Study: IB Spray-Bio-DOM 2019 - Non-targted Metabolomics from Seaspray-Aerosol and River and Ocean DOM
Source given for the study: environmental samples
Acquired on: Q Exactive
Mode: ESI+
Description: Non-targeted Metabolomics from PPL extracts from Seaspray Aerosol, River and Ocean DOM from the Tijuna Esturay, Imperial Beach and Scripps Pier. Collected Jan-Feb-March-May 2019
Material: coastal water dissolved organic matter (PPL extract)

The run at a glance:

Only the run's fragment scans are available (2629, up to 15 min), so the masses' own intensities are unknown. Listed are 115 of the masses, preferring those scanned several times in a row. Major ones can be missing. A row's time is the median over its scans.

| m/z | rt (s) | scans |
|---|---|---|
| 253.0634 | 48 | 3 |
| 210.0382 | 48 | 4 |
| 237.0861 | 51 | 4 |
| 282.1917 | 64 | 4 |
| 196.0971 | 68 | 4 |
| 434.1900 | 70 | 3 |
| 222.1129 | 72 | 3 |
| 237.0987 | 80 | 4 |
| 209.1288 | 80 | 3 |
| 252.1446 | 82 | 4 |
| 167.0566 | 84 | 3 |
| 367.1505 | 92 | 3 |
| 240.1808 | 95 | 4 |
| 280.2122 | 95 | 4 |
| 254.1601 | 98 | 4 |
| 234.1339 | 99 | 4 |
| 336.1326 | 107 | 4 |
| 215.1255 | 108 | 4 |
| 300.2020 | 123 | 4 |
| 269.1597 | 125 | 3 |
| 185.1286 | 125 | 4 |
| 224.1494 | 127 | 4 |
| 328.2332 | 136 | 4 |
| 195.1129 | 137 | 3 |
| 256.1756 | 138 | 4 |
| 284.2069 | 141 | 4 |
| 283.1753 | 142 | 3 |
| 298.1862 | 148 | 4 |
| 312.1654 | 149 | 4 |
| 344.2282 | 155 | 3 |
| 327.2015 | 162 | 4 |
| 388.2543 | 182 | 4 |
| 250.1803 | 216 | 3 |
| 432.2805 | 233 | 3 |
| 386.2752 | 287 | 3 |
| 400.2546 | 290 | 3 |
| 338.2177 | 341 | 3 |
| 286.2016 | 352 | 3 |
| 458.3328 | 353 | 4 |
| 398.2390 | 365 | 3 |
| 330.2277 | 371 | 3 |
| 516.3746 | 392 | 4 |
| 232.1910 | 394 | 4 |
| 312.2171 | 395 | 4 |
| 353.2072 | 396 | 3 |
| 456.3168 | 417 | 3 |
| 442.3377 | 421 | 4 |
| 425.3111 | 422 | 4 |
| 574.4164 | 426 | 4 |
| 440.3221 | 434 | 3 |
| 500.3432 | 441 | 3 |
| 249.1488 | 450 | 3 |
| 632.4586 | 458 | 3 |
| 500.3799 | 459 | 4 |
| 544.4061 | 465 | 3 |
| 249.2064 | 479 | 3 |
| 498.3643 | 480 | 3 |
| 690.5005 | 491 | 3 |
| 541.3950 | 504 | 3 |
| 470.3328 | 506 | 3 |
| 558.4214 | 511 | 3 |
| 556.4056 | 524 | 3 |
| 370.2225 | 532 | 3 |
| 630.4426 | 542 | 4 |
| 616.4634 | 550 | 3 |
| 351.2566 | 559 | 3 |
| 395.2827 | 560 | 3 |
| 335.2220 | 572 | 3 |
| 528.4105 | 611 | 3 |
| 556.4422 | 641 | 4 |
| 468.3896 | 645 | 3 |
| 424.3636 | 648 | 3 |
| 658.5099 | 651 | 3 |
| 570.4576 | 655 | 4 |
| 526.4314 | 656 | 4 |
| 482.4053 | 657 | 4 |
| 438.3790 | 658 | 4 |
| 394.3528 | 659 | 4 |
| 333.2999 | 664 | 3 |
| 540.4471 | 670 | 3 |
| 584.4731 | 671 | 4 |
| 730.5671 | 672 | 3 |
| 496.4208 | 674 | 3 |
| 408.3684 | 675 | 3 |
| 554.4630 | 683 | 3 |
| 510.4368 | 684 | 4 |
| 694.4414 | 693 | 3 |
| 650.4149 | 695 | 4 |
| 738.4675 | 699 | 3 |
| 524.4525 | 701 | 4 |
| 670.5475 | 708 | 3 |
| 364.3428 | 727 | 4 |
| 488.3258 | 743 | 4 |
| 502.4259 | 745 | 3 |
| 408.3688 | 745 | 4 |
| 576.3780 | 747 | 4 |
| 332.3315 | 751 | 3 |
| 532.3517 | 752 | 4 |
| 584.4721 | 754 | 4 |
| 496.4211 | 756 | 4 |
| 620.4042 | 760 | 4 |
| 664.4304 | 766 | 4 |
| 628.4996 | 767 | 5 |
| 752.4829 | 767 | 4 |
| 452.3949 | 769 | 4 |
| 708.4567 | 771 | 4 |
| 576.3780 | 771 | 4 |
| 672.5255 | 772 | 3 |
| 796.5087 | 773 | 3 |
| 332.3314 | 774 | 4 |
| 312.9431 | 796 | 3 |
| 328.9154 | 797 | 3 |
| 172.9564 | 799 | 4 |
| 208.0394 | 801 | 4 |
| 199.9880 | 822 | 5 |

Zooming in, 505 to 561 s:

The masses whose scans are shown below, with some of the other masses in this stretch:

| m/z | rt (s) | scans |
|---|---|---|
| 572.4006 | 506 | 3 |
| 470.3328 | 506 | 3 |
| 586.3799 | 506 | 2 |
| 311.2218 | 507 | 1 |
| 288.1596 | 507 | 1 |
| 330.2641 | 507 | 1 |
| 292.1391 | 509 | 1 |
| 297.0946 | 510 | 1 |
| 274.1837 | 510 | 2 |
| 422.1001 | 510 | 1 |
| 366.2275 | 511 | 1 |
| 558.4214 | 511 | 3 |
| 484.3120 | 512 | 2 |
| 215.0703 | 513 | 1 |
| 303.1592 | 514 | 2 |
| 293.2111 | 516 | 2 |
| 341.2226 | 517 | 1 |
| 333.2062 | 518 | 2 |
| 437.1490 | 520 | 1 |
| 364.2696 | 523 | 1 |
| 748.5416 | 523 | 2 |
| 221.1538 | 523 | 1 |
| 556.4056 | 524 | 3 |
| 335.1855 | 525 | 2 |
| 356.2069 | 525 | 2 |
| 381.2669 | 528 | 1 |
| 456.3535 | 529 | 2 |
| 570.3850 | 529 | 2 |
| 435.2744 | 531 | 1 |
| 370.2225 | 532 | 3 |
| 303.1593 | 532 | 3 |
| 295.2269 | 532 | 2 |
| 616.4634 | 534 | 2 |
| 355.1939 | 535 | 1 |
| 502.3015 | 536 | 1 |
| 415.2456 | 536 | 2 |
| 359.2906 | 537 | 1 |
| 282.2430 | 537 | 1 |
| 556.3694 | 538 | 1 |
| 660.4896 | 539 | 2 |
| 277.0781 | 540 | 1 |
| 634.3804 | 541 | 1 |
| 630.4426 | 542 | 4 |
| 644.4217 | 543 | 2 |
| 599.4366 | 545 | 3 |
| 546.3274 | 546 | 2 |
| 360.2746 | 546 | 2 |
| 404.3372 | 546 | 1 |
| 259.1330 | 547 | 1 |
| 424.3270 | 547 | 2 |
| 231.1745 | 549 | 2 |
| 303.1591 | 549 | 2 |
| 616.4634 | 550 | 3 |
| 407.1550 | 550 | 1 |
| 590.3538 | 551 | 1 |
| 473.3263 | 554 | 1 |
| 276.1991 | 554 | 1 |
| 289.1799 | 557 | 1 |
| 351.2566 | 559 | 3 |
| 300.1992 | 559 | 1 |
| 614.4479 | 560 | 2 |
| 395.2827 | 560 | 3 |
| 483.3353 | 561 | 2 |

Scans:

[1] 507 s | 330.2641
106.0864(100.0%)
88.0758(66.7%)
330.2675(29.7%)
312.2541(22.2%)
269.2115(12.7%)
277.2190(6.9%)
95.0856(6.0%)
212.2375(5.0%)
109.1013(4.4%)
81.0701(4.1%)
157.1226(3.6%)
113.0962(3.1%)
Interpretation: Level 3: related to the [M+H]+ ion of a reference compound, O=C(CCCCCCCCCO)N(CCO)CCO, with +C4H6 (+54.0470 Da). (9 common, 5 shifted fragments) Ion C18H36NO4+, neutral C18H35NO4. Treat the relationship as a lead only.
Peak formulas, by exact mass:
  81.0701 C6H9+
  88.0758 C4H10NO+
  95.0856 C7H11+
  106.0864 C4H12NO2+
  109.1013 C8H13+
  269.2115 C16H29O3+ (C2H7NO lost)
  312.2541 C18H34NO3+ (H2O lost)
  330.2675 C18H36NO4+ precursor

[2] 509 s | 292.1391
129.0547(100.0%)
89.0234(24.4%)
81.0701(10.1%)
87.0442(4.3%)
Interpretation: Composition C12H22NO7+; not identified further. Likely class: Carboxylic acids and derivatives.
Peak formulas, by exact mass:
  81.0701 C6H9+
  87.0442 C4H7O2+
  89.0234 C3H5O3+
  129.0547 C6H9O3+

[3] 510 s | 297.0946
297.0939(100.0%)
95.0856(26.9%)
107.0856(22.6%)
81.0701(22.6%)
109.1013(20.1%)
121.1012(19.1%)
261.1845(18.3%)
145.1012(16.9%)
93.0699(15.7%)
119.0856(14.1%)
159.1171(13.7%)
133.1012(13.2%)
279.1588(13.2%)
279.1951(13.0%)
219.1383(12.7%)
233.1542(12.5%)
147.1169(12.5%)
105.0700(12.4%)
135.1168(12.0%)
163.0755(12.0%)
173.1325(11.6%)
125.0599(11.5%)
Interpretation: Ion C12H18NaO7+, likely [M+Na]+ of C12H18O7; structure open. Likely class: Carboxylic acids and derivatives. Another ion of the same compound would help confirm this.
Peak formulas, by exact mass:
  81.0701 C6H9+
  93.0699 C7H9+
  95.0856 C7H11+
  105.0700 C8H9+
  107.0856 C8H11+
  109.1013 C8H13+
  119.0856 C9H11+
  121.1012 C9H13+
  125.0599 C7H9O2+
  135.1168 C10H15+
  145.1012 C11H13+
  163.0755 C10H11O2+
  297.0939 C12H18NaO7+ precursor

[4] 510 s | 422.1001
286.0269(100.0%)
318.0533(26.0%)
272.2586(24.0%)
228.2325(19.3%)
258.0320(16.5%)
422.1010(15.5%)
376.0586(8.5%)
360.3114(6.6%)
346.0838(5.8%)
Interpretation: C20H20ClNO7, seen as [M+H]+; assigned to O-Des[2-aminoethyl]-O-carboxymethyl dehydroamlodipine, CCOC(=O)c1c(COCC(=O)O)nc(C)c(C(=O)OC)c1-c1ccccc1Cl. Likely class: Benzene and substituted derivatives.
Chance of each structure for C20H20ClNO7 [M+H]+:
  0.90 O-Des[2-aminoethyl]-O-carboxymethyl dehydroamlodipine, CCOC(=O)c1c(COCC(=O)O)nc(C)c(C(=O)OC)c1-c1ccccc1Cl
  0.10 something else
Peak formulas, by exact mass:
  258.0320 C14H9ClNO2+
  286.0269 C15H9ClNO3+
  318.0533 C16H13ClNO4+
  346.0838 C18H17ClNO4+ (*Cc1nc(C)c(C(=O)OC)c(-c2ccccc2Cl)c1C(=O)OCC)
  376.0586 C18H15ClNO6+ (C2H6O lost)
  422.1010 C20H21ClNO7+ precursor

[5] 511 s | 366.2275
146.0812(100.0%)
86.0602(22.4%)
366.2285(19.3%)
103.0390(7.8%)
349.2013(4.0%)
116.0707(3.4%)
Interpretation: Composition C20H32NO5+; not identified further.
Peak formulas, by exact mass:
  86.0602 C4H8NO+
  103.0390 C4H7O3+
  146.0812 C6H12NO3+
  349.2013 C20H29O5+ (NH3 lost)
  366.2285 C20H32NO5+ precursor

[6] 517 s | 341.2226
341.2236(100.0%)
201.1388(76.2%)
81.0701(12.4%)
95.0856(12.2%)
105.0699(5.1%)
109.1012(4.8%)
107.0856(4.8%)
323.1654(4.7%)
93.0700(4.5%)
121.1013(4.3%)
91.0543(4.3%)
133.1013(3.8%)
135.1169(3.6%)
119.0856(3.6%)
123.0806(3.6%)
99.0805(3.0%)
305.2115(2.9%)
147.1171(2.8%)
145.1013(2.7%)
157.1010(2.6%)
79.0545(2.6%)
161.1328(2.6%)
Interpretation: Ion formula probably C21H29N2O2+.
Chance of each structure for C21H28N2O2 [M+H]+:
  0.14 CC12CCC(=O)C=C1CCC1C2CCC2(C)C(C(=O)C=[N+]=[N-])CCC12
  0.03 CC(=O)C1C(=[N+]=[N-])CC2C3CCC4=CC(=O)CCC4(C)C3CCC12C
  0.83 something else
Peak formulas, by exact mass:
  81.0701 C6H9+
  91.0543 C7H7+
  93.0700 C7H9+
  95.0856 C7H11+
  105.0699 C8H9+
  107.0856 C8H11+
  109.1012 C8H13+
  119.0856 C9H11+
  121.1013 C9H13+
  123.0806 C8H11O+
  135.1169 C10H15+
  201.1388 C13H17N2+
  341.2236 C21H29N2O2+ precursor

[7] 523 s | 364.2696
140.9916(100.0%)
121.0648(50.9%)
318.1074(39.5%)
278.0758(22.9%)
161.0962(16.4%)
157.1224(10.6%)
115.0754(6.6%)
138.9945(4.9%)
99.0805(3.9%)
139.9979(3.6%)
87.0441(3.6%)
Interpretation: Ion formula probably C18H38NO6+. The call may need more than this one scan. Much of the strong signal is not assigned to this ion.

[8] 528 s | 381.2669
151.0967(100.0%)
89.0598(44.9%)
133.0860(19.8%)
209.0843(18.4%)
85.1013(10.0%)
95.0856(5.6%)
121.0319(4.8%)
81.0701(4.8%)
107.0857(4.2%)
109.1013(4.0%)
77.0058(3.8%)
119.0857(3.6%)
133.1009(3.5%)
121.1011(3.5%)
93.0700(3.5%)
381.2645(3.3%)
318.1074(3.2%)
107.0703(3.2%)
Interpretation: Tentative formulas, best first: C19H41O5S+, score 0.79. Top candidate: [M+H]+ of C19H40O5S. Under C19H41O5S+: assigned product ions: 209.0843 C8H17O4S+, 151.0967 C6H15O4+, 121.0319 C4H9O2S+, 107.0857 C8H11+, 95.0856 C7H11+, 85.1013 C6H13+, 81.0701 C6H9+.

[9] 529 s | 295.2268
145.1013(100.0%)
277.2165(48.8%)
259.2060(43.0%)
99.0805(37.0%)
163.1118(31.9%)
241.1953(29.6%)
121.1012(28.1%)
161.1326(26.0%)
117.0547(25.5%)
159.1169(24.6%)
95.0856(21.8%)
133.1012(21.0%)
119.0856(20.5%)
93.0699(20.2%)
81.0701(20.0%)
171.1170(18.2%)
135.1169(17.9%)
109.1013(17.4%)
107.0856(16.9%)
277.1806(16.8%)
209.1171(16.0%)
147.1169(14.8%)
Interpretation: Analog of FA 18:2;O; mass difference -2.0157, -H2. (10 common, 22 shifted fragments) So [M+H]+ of C18H30O3. Treat the relationship as a lead only.
Peak formulas, by exact mass:
  81.0701 C6H9+
  93.0699 C7H9+
  95.0856 C7H11+
  99.0805 C6H11O+
  107.0856 C8H11+
  109.1013 C8H13+
  119.0856 C9H11+
  121.1012 C9H13+
  135.1169 C10H15+
  145.1013 C11H13+
  147.1169 C11H15+
  159.1169 C12H15+
  161.1326 C12H17+
  163.1118 C11H15O+
  241.1953 C18H25+ (3 H2O lost)
  259.2060 C18H27O+ (2 H2O lost)
  277.2165 C18H29O2+ (H2O lost)

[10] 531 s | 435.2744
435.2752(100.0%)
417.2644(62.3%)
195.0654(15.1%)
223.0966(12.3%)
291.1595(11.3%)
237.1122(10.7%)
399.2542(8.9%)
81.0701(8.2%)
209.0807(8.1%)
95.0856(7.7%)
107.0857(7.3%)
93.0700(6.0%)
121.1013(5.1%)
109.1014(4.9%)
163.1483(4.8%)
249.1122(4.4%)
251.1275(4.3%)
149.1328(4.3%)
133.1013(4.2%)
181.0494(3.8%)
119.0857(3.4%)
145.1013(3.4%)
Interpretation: Composition C25H39O6+; not identified further.
Peak formulas, by exact mass:
  81.0701 C6H9+
  93.0700 C7H9+
  95.0856 C7H11+
  107.0857 C8H11+
  109.1014 C8H13+
  119.0857 C9H11+
  121.1013 C9H13+
  145.1013 C11H13+
  149.1328 C11H17+
  163.1483 C12H19+
  181.0494 C9H9O4+
  195.0654 C10H11O4+
  209.0807 C11H13O4+
  223.0966 C12H15O4+
  237.1122 C13H17O4+
  249.1122 C14H17O4+
  251.1275 C14H19O4+
  291.1595 C17H23O4+
  399.2542 C25H35O4+ (2 H2O lost)
  417.2644 C25H37O5+ (H2O lost)
  435.2752 C25H39O6+ precursor

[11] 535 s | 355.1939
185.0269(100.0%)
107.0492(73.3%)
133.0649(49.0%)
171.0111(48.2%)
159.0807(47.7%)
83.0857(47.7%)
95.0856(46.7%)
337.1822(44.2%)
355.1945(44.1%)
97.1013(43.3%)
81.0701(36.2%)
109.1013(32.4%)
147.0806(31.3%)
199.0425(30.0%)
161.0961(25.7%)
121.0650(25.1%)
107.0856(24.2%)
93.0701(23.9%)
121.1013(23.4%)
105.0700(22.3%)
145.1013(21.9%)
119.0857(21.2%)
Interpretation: Ion formula probably C19H31O4S+.
Peak formulas, by exact mass:
  81.0701 C6H9+
  83.0857 C6H11+
  93.0701 C7H9+
  95.0856 C7H11+
  97.1013 C7H13+
  105.0700 C8H9+
  107.0492 C7H7O+
  107.0856 C8H11+
  109.1013 C8H13+
  119.0857 C9H11+
  121.0650 C8H9O+
  121.1013 C9H13+
  133.0649 C9H9O+
  145.1013 C11H13+
  147.0806 C10H11O+
  159.0807 C11H11O+
  161.0961 C11H13O+
  171.0111 C7H7O3S+
  185.0269 C8H9O3S+
  199.0425 C9H11O3S+
  355.1945 C19H31O4S+ precursor

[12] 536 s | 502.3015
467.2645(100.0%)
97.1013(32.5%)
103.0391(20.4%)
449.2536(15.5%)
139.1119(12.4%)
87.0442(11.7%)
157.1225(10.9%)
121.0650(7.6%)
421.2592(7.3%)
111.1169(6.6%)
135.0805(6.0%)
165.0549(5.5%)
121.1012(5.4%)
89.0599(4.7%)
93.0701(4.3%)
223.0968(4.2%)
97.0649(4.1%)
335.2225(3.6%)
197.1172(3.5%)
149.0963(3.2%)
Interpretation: Ion C25H44NO9+, likely [M+NH4]+ of C25H40O9; structure open.
Peak formulas, by exact mass:
  87.0442 C4H7O2+
  89.0599 C4H9O2+
  93.0701 C7H9+
  97.0649 C6H9O+
  97.1013 C7H13+
  103.0391 C4H7O3+
  111.1169 C8H15+
  121.0650 C8H9O+
  121.1012 C9H13+
  135.0805 C9H11O+
  139.1119 C9H15O+
  157.1225 C9H17O2+
  165.0549 C9H9O3+
  223.0968 C12H15O4+
  421.2592 C24H37O6+
  449.2536 C25H37O7+ (2 H2O + NH3 lost)
  467.2645 C25H39O8+ (H2O + NH3 lost)

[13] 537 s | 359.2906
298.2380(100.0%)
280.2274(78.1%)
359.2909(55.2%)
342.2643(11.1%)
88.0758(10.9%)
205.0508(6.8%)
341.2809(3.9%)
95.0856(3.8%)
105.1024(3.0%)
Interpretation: Ion C19H39N2O4+, likely [M+H]+ of C19H38N2O4; structure open.
Peak formulas, by exact mass:
  88.0758 C4H10NO+
  280.2274 C17H30NO2+
  298.2380 C17H32NO3+ (C2H7NO lost)
  342.2643 C19H36NO4+ (NH3 lost)
  359.2909 C19H39N2O4+ precursor

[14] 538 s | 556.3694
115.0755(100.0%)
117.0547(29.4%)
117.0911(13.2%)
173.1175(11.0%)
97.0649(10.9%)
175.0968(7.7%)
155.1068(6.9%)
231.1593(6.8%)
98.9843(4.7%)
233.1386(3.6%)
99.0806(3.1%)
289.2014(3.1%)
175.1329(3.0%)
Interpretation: Ion C26H54NO11+, likely [M+NH4]+ of C26H50O11; structure open.
Peak formulas, by exact mass:
  97.0649 C6H9O+
  115.0755 C6H11O2+
  117.0547 C5H9O3+
  117.0911 C6H13O2+
  155.1068 C9H15O2+
  173.1175 C9H17O3+
  175.0968 C8H15O4+
  231.1593 C12H23O4+

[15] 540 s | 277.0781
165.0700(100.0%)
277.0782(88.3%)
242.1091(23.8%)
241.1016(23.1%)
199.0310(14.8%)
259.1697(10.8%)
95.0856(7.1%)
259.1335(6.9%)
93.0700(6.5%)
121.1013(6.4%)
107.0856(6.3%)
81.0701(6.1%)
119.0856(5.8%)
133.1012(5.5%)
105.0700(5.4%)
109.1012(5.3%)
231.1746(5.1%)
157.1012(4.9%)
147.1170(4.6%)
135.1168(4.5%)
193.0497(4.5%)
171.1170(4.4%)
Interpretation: Composition C19H14Cl+; not identified further.
Peak formulas, by exact mass:
  93.0700 C7H9+
  105.0700 C8H9+
  165.0700 C13H9+
  199.0310 C13H8Cl+ (C6H6 lost)
  241.1016 C19H13+ (HCl lost)
  242.1091 C19H14+•
  277.0782 C19H14Cl+ precursor

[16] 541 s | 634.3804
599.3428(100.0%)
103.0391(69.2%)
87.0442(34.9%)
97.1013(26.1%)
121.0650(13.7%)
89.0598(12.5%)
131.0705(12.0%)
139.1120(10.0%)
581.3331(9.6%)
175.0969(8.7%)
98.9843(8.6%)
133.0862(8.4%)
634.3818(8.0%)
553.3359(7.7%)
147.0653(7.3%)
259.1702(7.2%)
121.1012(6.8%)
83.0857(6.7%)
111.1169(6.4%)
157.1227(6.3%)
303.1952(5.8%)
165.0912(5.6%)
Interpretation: Ion C31H56NO12+, likely [M+NH4]+ of C31H52O12; structure open.
Peak formulas, by exact mass:
  83.0857 C6H11+
  87.0442 C4H7O2+
  89.0598 C4H9O2+
  97.1013 C7H13+
  103.0391 C4H7O3+
  111.1169 C8H15+
  121.0650 C8H9O+
  121.1012 C9H13+
  131.0705 C6H11O3+
  139.1120 C9H15O+
  147.0653 C6H11O4+
  157.1227 C9H17O2+
  165.0912 C10H13O2+
  175.0969 C8H15O4+
  259.1702 C17H23O2+
  303.1952 C19H27O3+
  553.3359 C30H49O9+
  581.3331 C31H49O10+ (2 H2O + NH3 lost)
  599.3428 C31H51O11+ (H2O + NH3 lost)
  634.3818 C31H56NO12+ precursor

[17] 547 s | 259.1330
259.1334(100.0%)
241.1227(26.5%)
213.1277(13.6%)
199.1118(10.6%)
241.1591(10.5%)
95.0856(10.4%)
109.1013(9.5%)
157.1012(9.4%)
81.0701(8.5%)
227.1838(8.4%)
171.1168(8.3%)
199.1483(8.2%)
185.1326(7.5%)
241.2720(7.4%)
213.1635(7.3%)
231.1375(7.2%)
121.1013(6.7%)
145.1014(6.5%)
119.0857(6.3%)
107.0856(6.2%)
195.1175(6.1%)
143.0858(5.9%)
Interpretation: Composition C16H19O3+; not identified further.
Peak formulas, by exact mass:
  81.0701 C6H9+
  95.0856 C7H11+
  107.0856 C8H11+
  109.1013 C8H13+
  119.0857 C9H11+
  121.1013 C9H13+
  143.0858 C11H11+
  145.1014 C11H13+
  157.1012 C12H13+
  171.1168 C13H15+ (C3H4O3 lost)
  185.1326 C14H17+ (C2H2O3 lost)
  195.1175 C15H15+ (CH2O2 + H2O lost)
  199.1118 C14H15O+ (C2H4O2 lost)
  213.1277 C15H17O+ (CH2O2 lost)
  231.1375 C15H19O2+ (CO lost)
  241.1227 C16H17O2+ (H2O lost)
  259.1334 C16H19O3+ precursor

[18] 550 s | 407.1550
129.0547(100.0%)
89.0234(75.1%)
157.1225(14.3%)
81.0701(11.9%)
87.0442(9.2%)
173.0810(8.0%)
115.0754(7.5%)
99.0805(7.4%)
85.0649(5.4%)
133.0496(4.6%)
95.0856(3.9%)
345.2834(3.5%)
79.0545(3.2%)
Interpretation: Ion formula probably C17H27O11+.
Peak formulas, by exact mass:
  81.0701 C6H9+
  85.0649 C5H9O+
  87.0442 C4H7O2+
  89.0234 C3H5O3+
  99.0805 C6H11O+
  115.0754 C6H11O2+
  129.0547 C6H9O3+
  133.0496 C5H9O4+
  157.1225 C9H17O2+
  173.0810 C8H13O4+

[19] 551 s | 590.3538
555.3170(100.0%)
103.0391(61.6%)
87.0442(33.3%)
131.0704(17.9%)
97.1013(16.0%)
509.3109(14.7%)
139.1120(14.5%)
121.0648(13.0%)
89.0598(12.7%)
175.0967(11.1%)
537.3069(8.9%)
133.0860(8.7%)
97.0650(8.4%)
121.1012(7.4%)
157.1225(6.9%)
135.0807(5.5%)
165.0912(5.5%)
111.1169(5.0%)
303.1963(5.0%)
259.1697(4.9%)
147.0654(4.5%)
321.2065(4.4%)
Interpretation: Ion C29H52NO11+, likely [M+NH4]+ of C29H48O11; structure open.
Peak formulas, by exact mass:
  87.0442 C4H7O2+
  89.0598 C4H9O2+
  97.0650 C6H9O+
  97.1013 C7H13+
  103.0391 C4H7O3+
  111.1169 C8H15+
  121.0648 C8H9O+
  121.1012 C9H13+
  131.0704 C6H11O3+
  135.0807 C9H11O+
  139.1120 C9H15O+
  147.0654 C6H11O4+
  157.1225 C9H17O2+
  165.0912 C10H13O2+
  175.0967 C8H15O4+
  259.1697 C17H23O2+
  303.1963 C19H27O3+
  321.2065 C19H29O4+
  509.3109 C28H45O8+
  537.3069 C29H45O9+ (2 H2O + NH3 lost)
  555.3170 C29H47O10+ (H2O + NH3 lost)

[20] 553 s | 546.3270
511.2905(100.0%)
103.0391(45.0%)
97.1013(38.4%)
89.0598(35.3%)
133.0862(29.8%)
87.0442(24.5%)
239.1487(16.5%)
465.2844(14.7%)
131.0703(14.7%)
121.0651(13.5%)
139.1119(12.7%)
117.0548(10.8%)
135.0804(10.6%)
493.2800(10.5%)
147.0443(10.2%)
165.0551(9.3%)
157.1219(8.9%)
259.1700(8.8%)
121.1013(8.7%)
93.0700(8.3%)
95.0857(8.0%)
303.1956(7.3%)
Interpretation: Ion C27H48NO10+, likely [M+NH4]+ of C27H44O10; structure open.
Peak formulas, by exact mass:
  87.0442 C4H7O2+
  89.0598 C4H9O2+
  93.0700 C7H9+
  95.0857 C7H11+
  97.1013 C7H13+
  103.0391 C4H7O3+
  117.0548 C5H9O3+
  121.0651 C8H9O+
  121.1013 C9H13+
  131.0703 C6H11O3+
  135.0804 C9H11O+
  139.1119 C9H15O+
  147.0443 C9H7O2+
  157.1219 C9H17O2+
  165.0551 C9H9O3+
  239.1487 C10H23O6+
  259.1700 C17H23O2+
  465.2844 C26H41O7+
  493.2800 C27H41O8+ (2 H2O + NH3 lost)
  511.2905 C27H43O9+ (H2O + NH3 lost)

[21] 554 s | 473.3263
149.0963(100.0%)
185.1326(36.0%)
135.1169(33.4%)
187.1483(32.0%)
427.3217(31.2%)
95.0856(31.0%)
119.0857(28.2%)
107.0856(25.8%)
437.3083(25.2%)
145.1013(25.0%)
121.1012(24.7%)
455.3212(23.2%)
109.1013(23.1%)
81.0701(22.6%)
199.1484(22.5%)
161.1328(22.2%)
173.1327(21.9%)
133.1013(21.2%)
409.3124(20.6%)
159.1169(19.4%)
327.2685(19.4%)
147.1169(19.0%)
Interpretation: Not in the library, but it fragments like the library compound (C=C(C)C1CCC2(C(=O)O)CCC3(C)C(CCC4C5(C)CCC(=O)C(C)(C)C5C(O)CC43C)C12) offset by +1.9793 = +O -CH2. (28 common, 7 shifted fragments) That gives C29H44O5 ([M+H]+). The formula is firmer than the structure.
Peak formulas, by exact mass:
  81.0701 C6H9+
  95.0856 C7H11+
  107.0856 C8H11+
  109.1013 C8H13+
  119.0857 C9H11+
  121.1012 C9H13+
  135.1169 C10H15+
  145.1013 C11H13+
  147.1169 C11H15+
  149.0963 C10H13O+
  159.1169 C12H15+
  161.1328 C12H17+
  173.1327 C13H17+
  185.1326 C14H17+
  187.1483 C14H19+
  199.1484 C15H19+

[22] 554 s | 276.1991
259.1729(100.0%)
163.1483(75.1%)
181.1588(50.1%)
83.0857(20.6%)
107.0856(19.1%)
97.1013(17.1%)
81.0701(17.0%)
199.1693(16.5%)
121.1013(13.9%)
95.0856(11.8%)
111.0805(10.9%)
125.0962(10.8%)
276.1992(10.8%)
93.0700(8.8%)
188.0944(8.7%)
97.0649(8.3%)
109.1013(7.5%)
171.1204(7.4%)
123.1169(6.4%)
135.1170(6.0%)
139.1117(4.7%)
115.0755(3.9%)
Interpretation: Tentative formulas, best first: C14H30NO2S+, score 0.86. Top candidate: [M+H]+ of C14H29NO2S. Under C14H30NO2S+: fragment formulas: 259.1729 C14H27O2S+, 199.1693 C12H23O2+, 181.1588 C12H21O+, 171.1204 C10H19S+, 163.1483 C12H19+, 139.1117 C9H15O+, 135.1170 C10H15+, 125.0962 C8H13O+, 123.1169 C9H15+, 121.1013 C9H13+, 111.0805 C7H11O+, 109.1013 C8H13+, 107.0856 C8H11+, 97.1013 C7H13+, 97.0649 C6H9O+, 95.0856 C7H11+, 93.0700 C7H9+, 83.0857 C6H11+, 81.0701 C6H9+. Neutral losses: NH3 to 259.1729.

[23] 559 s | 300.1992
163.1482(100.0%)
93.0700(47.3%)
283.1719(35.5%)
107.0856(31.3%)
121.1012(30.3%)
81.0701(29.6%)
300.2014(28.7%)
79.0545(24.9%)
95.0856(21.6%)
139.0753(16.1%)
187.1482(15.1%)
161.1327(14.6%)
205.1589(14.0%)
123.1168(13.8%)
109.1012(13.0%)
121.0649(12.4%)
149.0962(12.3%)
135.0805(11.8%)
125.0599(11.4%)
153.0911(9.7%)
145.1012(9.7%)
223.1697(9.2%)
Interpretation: Composition C16H30NO2S+; not identified further.
Peak formulas, by exact mass:
  79.0545 C6H7+
  81.0701 C6H9+
  93.0700 C7H9+
  95.0856 C7H11+
  107.0856 C8H11+
  109.1012 C8H13+
  121.0649 C8H9O+
  121.1012 C9H13+
  123.1168 C9H15+
  125.0599 C7H9O2+
  135.0805 C9H11O+
  139.0753 C8H11O2+
  145.1012 C11H13+
  149.0962 C10H13O+
  153.0911 C9H13O2+
  161.1327 C12H17+
  163.1482 C12H19+
  187.1482 C14H19+
  205.1589 C14H21O+
  223.1697 C14H23O2+ (C2H7NS lost)
  283.1719 C16H27O2S+ (NH3 lost)
  300.2014 C16H30NO2S+ precursor

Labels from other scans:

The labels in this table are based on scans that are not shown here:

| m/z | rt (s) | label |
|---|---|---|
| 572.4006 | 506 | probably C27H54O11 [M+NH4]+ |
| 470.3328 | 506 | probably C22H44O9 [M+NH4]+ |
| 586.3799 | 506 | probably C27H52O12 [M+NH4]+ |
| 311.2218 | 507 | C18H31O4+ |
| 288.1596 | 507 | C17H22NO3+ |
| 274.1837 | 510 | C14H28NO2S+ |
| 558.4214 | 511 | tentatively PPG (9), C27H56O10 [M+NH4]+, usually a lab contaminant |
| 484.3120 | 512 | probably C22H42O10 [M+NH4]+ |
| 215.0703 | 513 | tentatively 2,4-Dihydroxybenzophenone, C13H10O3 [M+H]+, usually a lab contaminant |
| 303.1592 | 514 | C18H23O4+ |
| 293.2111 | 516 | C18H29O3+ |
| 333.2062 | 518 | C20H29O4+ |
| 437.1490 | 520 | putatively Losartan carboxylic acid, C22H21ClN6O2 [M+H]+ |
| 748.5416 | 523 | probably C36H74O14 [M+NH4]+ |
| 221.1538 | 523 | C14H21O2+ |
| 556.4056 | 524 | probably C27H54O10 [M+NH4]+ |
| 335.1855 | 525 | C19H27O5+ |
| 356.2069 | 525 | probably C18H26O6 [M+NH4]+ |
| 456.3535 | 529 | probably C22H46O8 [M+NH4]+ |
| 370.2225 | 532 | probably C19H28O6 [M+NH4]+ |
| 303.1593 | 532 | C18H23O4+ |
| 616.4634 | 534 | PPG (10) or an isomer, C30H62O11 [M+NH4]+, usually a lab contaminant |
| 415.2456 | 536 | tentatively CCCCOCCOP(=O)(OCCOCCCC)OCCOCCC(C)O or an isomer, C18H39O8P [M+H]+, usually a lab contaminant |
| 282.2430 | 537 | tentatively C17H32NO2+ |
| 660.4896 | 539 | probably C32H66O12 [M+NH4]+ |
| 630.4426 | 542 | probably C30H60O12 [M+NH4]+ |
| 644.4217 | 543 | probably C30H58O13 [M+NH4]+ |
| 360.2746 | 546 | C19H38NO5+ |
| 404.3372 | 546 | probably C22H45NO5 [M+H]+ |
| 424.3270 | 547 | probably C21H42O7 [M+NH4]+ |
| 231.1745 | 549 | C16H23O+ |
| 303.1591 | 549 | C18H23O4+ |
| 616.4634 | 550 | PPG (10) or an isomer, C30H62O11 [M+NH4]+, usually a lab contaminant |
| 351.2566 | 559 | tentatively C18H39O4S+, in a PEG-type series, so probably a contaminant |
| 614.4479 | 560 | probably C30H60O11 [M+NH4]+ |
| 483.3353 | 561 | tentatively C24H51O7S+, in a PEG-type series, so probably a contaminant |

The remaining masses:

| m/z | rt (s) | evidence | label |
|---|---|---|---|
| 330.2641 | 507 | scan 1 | probably C18H35NO4 [M+H]+ |
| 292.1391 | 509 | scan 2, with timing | probably [M+NH4]+ of the molecule that gives 297.0946 (C12H18O7) |
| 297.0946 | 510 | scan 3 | probably C12H18O7 [M+Na]+ |
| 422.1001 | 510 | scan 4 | O-Des[2-aminoethyl]-O-carboxymethyl dehydroamlodipine, C20H20ClNO7 [M+H]+ |
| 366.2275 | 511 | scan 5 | C20H32NO5+ |
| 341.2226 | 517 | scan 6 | tentatively C21H29N2O2+ |
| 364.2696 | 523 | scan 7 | tentatively C18H38NO6+ (the spectrum may be mixed) |
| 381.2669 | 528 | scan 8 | no label |
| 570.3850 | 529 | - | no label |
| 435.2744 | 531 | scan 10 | C25H39O6+ |
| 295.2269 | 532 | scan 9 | probably C18H30O3 [M+H]+ |
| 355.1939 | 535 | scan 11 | tentatively C19H31O4S+ |
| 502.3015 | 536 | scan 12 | probably C25H40O9 [M+NH4]+ |
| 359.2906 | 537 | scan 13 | probably C19H38N2O4 [M+H]+ |
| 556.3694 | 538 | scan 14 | probably C26H50O11 [M+NH4]+ |
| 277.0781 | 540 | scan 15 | C19H14Cl+ |
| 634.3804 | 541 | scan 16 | probably C31H52O12 [M+NH4]+ |
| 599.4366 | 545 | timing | probably [M+H]+ of the molecule that gives 616.4634 (PPG (10) or an isomer), usually a lab contaminant |
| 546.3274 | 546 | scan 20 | probably C27H44O10 [M+NH4]+ |
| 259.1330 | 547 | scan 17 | C16H19O3+ |
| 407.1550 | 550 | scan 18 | tentatively C17H27O11+ |
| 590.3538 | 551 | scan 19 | probably C29H48O11 [M+NH4]+ |
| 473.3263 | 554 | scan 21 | probably C29H44O5 [M+H]+ |
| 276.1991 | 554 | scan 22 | no label |
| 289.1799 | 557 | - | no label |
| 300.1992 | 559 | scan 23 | C16H30NO2S+ |
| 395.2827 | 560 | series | likely a PEG-type polymer or detergent, in a series with steps of C2H4O |

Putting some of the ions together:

- At 510 s, 2 masses probably come from one molecule, C12H18O7: 297.0946 [M+Na]+ and 292.1391 [M+NH4]+.
- At 550 s, 2 masses probably come from one molecule, PPG (10) or an isomer (C30H62O11), usually a lab contaminant: 616.4634 [M+NH4]+ and 599.4366 [M+H]+.